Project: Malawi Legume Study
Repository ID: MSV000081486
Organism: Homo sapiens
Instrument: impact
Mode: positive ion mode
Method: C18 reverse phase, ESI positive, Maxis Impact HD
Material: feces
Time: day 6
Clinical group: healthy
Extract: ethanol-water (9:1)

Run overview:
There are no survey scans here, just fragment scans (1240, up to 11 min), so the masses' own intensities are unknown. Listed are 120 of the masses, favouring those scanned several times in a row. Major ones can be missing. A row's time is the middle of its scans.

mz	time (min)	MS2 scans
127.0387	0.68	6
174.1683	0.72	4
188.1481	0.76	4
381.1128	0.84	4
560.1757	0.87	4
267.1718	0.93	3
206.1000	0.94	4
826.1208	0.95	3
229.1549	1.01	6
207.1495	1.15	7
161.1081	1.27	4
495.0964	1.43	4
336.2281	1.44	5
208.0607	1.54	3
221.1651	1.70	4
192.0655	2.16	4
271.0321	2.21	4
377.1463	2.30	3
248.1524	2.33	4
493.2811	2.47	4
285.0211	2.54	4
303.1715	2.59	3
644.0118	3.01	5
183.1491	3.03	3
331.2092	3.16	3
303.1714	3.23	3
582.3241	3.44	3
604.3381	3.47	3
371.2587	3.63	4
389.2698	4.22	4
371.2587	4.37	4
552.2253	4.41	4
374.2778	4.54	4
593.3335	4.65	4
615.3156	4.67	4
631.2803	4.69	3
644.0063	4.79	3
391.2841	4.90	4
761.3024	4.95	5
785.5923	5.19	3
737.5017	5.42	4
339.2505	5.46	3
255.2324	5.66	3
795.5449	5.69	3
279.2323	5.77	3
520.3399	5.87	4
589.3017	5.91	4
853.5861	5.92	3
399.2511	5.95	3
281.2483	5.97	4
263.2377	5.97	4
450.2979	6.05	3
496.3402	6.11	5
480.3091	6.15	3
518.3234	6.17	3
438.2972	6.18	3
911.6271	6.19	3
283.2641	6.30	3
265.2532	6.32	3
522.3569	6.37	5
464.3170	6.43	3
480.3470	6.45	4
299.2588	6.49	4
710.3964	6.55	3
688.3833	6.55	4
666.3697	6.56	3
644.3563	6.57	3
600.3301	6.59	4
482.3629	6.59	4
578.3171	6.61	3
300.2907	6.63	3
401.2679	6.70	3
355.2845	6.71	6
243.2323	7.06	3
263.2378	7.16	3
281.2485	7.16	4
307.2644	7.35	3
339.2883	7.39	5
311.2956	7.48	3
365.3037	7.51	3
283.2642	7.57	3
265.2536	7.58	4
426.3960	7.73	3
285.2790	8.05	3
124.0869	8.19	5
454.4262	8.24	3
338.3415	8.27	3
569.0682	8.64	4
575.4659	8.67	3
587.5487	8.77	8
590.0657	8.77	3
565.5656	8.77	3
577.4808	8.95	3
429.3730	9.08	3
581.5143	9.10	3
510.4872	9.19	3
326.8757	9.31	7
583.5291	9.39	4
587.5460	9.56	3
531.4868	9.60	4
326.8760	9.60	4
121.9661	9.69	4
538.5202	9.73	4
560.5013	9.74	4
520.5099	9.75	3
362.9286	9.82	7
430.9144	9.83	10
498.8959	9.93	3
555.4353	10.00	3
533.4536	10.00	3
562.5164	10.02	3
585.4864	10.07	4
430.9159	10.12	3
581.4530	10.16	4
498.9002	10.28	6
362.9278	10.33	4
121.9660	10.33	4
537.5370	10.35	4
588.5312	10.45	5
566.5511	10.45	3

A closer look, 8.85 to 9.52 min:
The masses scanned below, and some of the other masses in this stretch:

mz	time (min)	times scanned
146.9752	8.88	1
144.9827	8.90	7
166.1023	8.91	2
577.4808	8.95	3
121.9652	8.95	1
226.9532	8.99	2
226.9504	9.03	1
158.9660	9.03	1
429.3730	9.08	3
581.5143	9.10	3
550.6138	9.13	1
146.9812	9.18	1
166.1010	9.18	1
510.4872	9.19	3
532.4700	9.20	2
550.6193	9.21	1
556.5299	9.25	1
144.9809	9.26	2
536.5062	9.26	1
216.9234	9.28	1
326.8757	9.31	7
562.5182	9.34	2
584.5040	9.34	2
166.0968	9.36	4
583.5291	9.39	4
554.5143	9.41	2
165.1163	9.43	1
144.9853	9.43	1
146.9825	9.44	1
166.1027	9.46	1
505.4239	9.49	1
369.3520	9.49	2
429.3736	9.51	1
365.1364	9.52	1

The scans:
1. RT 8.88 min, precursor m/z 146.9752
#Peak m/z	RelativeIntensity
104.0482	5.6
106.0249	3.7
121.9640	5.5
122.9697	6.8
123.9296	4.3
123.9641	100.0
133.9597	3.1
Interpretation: Reads as inorganic or metal-containing ion.

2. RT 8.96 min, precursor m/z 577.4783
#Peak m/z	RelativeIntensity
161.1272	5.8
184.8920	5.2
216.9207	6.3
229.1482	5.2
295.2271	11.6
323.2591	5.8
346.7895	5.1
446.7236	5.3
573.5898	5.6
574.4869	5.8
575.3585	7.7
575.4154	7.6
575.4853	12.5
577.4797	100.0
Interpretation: Best ion formula, uncertain: C36H65O5+. A better scan would help confirm this.

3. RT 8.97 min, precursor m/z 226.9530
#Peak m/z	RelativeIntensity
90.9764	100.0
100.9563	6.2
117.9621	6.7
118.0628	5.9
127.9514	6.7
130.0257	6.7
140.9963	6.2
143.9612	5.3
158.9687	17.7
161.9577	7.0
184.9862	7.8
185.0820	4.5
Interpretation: Reads as salt cluster ion.

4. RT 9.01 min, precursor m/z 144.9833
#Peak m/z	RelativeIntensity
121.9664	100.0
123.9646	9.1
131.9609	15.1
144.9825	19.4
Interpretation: Reads as inorganic or metal-containing ion.

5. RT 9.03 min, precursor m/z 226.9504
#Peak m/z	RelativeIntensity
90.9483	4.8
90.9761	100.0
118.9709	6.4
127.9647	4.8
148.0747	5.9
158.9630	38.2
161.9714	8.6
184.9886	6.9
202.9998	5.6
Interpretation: Reads as salt cluster ion. A better scan would help confirm this.

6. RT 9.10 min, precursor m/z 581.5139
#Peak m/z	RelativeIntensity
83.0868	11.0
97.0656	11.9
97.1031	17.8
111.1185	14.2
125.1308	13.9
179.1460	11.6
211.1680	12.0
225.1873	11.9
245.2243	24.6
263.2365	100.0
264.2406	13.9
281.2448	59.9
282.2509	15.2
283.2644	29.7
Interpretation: Ion formula C36H69O5+; adduct and structure open. A better scan would help confirm this.
Peak formulas, by exact mass: m/z 83.0868 C6H11+; m/z 97.0656 C6H9O+; m/z 111.1185 C8H15+; m/z 225.1873 C14H25O2+; m/z 263.2365 C18H31O+; m/z 283.2644 C18H35O2+

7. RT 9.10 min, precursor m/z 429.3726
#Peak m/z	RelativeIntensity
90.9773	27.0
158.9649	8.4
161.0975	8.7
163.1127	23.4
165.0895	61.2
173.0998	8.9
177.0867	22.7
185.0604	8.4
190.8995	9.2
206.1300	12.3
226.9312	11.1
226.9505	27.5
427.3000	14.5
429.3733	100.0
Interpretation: Best ion formula, uncertain: C29H49O2+.

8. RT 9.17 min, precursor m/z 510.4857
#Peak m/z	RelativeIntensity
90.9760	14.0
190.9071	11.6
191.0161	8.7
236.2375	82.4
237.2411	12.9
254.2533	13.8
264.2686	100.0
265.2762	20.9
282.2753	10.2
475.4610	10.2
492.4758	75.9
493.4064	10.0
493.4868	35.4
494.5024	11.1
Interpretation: A weak lead: Cer 32:1;O2, C32H63NO3, [M+H]+. A better scan would help confirm this.
Peak formulas, by exact mass: m/z 236.2375 C16H30N+; m/z 264.2686 C18H34N+; m/z 492.4758 C32H62NO2+ (loss of H2O)

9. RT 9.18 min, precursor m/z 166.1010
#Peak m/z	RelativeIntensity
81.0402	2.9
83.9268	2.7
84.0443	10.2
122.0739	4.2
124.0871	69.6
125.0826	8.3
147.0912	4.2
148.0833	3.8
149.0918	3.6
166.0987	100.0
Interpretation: No confident match or formula.

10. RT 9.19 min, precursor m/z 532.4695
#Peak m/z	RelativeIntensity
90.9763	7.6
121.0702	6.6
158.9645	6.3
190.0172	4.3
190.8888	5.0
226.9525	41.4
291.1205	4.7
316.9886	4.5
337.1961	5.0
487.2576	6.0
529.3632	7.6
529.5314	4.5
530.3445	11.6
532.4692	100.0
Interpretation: Elutes with scan 8, and together they fit one molecule, C32H63NO3, as [M+H]+ there and [M+Na]+ here. The ion is then C32H63NNaO3+.

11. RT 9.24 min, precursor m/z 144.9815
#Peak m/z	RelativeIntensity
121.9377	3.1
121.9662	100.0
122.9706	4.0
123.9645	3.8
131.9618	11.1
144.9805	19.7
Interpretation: Reads as inorganic or metal-containing ion.

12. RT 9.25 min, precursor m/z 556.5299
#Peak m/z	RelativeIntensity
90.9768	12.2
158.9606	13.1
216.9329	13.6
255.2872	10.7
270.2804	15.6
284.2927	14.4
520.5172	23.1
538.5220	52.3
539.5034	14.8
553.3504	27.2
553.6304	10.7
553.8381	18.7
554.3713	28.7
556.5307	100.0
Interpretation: Best ion formula, uncertain: C34H70NO4+.

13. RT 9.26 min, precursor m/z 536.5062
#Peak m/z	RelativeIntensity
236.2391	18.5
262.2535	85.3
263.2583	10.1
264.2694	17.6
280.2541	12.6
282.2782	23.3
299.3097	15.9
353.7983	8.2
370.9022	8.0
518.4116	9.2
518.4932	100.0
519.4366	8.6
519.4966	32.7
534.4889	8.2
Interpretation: Ion C34H66NO3+, likely [M+H]+ of C34H65NO3; structure open. Class: Sphingolipids.
Peak formulas, by exact mass: m/z 236.2391 C16H30N+; m/z 262.2535 C18H32N+; m/z 264.2694 C18H34N+; m/z 282.2782 C18H36NO+; m/z 518.4932 C34H64NO2+ (loss of H2O)

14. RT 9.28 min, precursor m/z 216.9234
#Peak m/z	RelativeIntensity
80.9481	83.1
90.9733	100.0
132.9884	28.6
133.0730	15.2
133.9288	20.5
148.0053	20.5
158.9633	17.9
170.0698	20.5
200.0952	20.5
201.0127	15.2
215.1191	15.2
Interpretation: Probably not a sample metabolite as such: salt cluster ion, C2O2ClF3Na3+. A better scan would help confirm this.

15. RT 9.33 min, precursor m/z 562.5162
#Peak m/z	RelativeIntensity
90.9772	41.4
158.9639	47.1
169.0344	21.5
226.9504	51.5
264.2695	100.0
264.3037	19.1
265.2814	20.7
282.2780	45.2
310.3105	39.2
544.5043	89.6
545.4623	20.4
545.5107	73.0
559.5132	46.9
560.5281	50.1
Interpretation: Ion formula C36H68NO3+; adduct and structure open. A better scan would help confirm this. Much of the strong signal is not assigned to this ion.

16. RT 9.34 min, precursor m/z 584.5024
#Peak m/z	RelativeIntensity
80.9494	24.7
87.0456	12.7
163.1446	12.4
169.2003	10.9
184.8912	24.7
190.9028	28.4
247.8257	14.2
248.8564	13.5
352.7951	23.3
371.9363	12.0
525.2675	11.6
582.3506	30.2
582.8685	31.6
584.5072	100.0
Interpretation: Best ion formula, uncertain: C36H67NNaO3+. Another ion of the same compound would help confirm this. Much of the strong signal is not assigned to this ion.

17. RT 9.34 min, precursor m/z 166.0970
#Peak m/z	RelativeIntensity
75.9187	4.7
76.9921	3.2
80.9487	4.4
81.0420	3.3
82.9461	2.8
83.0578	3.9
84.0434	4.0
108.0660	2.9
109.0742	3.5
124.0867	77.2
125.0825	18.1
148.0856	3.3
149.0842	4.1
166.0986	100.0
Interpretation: Ion C8H12N3O+, likely [M+H]+ of C8H11N3O; structure open. A better scan would help confirm this.
Chance of each structure for C8H11N3O [M+H]+: N-(2,5-dimethylpyrimidin-4-yl)acetamide, CC(=O)Nc1nc(C)ncc1C (in silico), p=0.06; N-(2,6-dimethylpyrimidin-4-yl)acetamide, CC(=O)Nc1cc(C)nc(C)n1 (in silico), p=0.05; N-(4,6-dimethylpyrimidin-2-yl)acetamide, CC(=O)Nc1nc(C)cc(C)n1, p=0.05; none of these, p=0.84
Peak formulas, by exact mass: m/z 84.0434 C4H6NO+ (loss of C4H6N2); m/z 124.0867 C6H10N3+ (loss of C2H2O); m/z 166.0986 C8H12N3O+ precursor

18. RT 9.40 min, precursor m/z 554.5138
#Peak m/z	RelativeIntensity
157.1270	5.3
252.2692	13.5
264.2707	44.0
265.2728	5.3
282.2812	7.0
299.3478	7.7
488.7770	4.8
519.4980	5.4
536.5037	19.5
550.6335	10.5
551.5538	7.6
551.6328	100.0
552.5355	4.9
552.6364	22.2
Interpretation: Ion formula C34H68NO4+; adduct and structure open. Much of the strong signal is not assigned to this ion.

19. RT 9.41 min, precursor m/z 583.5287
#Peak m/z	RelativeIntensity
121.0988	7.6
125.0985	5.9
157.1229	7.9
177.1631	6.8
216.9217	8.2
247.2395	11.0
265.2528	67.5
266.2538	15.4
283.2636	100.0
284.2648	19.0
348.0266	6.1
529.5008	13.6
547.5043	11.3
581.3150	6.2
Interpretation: Ion C36H71O5+, likely [M+H]+ of C36H70O5; structure open. Class: Fatty Acyls. A better scan would help confirm this.
Chance of each structure for C36H70O5 [M+H]+: 12-(12-hydroxyoctadecanoyloxy)octadecanoic acid, CCCCCCC(O)CCCCCCCCCCC(=O)OC(CCCCCC)CCCCCCCCCCC(=O)O, p=0.11; 12-(7-hydroxyoctadecanoyloxy)octadecanoic acid, CCCCCCCCCCCC(O)CCCCCC(=O)OC(CCCCCC)CCCCCCCCCCC(=O)O, p=0.05; none of these, p=0.84
Peak formulas, by exact mass: m/z 157.1229 C9H17O2+; m/z 177.1631 C13H21+; m/z 265.2528 C18H33O+; m/z 283.2636 C18H35O2+; m/z 529.5008 C36H65O2+ (loss of 3 H2O)

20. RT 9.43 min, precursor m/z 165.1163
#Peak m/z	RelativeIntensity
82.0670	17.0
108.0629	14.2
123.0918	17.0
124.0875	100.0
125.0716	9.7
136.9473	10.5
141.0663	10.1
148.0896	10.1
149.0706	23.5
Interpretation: Losses from the precursor: NH3 to 148.0896.

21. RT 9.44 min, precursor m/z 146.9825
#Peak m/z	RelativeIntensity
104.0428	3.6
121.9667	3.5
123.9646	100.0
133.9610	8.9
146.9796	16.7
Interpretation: Reads as inorganic or metal-containing ion.

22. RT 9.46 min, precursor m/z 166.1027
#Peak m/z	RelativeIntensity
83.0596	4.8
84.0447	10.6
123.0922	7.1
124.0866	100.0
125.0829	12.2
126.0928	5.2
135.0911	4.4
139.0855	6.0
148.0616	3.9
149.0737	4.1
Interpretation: No confident match or formula.

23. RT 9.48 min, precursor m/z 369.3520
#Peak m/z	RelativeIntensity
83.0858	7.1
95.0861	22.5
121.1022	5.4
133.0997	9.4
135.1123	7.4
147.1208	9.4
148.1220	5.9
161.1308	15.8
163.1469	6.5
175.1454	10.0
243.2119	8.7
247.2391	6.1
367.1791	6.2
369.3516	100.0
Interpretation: Ion formula C27H45+; adduct and structure open.

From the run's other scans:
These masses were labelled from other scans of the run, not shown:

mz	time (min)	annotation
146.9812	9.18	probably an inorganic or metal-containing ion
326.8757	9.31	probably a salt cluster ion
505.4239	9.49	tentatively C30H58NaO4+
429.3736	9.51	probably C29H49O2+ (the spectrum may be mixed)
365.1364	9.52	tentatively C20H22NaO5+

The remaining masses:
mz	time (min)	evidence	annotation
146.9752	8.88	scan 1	probably an inorganic or metal-containing ion
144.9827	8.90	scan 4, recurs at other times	probably an inorganic or metal-containing ion (perhaps background, or a peak's tail)
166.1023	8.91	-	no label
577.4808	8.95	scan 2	tentatively C36H65O5+
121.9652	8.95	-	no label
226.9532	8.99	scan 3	probably a salt cluster ion
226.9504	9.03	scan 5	probably a salt cluster ion
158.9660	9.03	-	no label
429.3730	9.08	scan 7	tentatively C29H49O2+
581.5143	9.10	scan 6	probably C36H69O5+
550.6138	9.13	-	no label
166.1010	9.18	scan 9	no label
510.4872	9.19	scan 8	tentatively Cer 32:1;O2, C32H63NO3 [M+H]+
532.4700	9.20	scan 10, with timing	probably [M+Na]+ of the molecule that gives 510.4872 (tentatively Cer 32:1;O2)
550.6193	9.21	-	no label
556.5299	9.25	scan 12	tentatively C34H70NO4+
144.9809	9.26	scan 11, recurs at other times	probably an inorganic or metal-containing ion (perhaps background, or a peak's tail)
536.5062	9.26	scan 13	probably C34H65NO3 [M+H]+
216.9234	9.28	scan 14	probably a salt cluster ion
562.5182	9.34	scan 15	probably C36H68NO3+ (the spectrum may be mixed)
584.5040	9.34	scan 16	tentatively C36H67NNaO3+ (the spectrum may be mixed)
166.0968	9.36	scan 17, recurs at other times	probably C8H11N3O [M+H]+ (perhaps background, or a peak's tail)
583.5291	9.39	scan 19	probably C36H70O5 [M+H]+
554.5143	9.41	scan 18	probably C34H68NO4+ (the spectrum may be mixed)
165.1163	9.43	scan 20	no label
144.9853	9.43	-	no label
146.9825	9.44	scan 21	probably an inorganic or metal-containing ion
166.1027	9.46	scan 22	no label
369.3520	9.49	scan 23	probably C27H45+

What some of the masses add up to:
- At 9.19 min, 2 masses probably come from one molecule, tentatively Cer 32:1;O2 (C32H63NO3): 510.4872 [M+H]+ and 532.4700 [M+Na]+.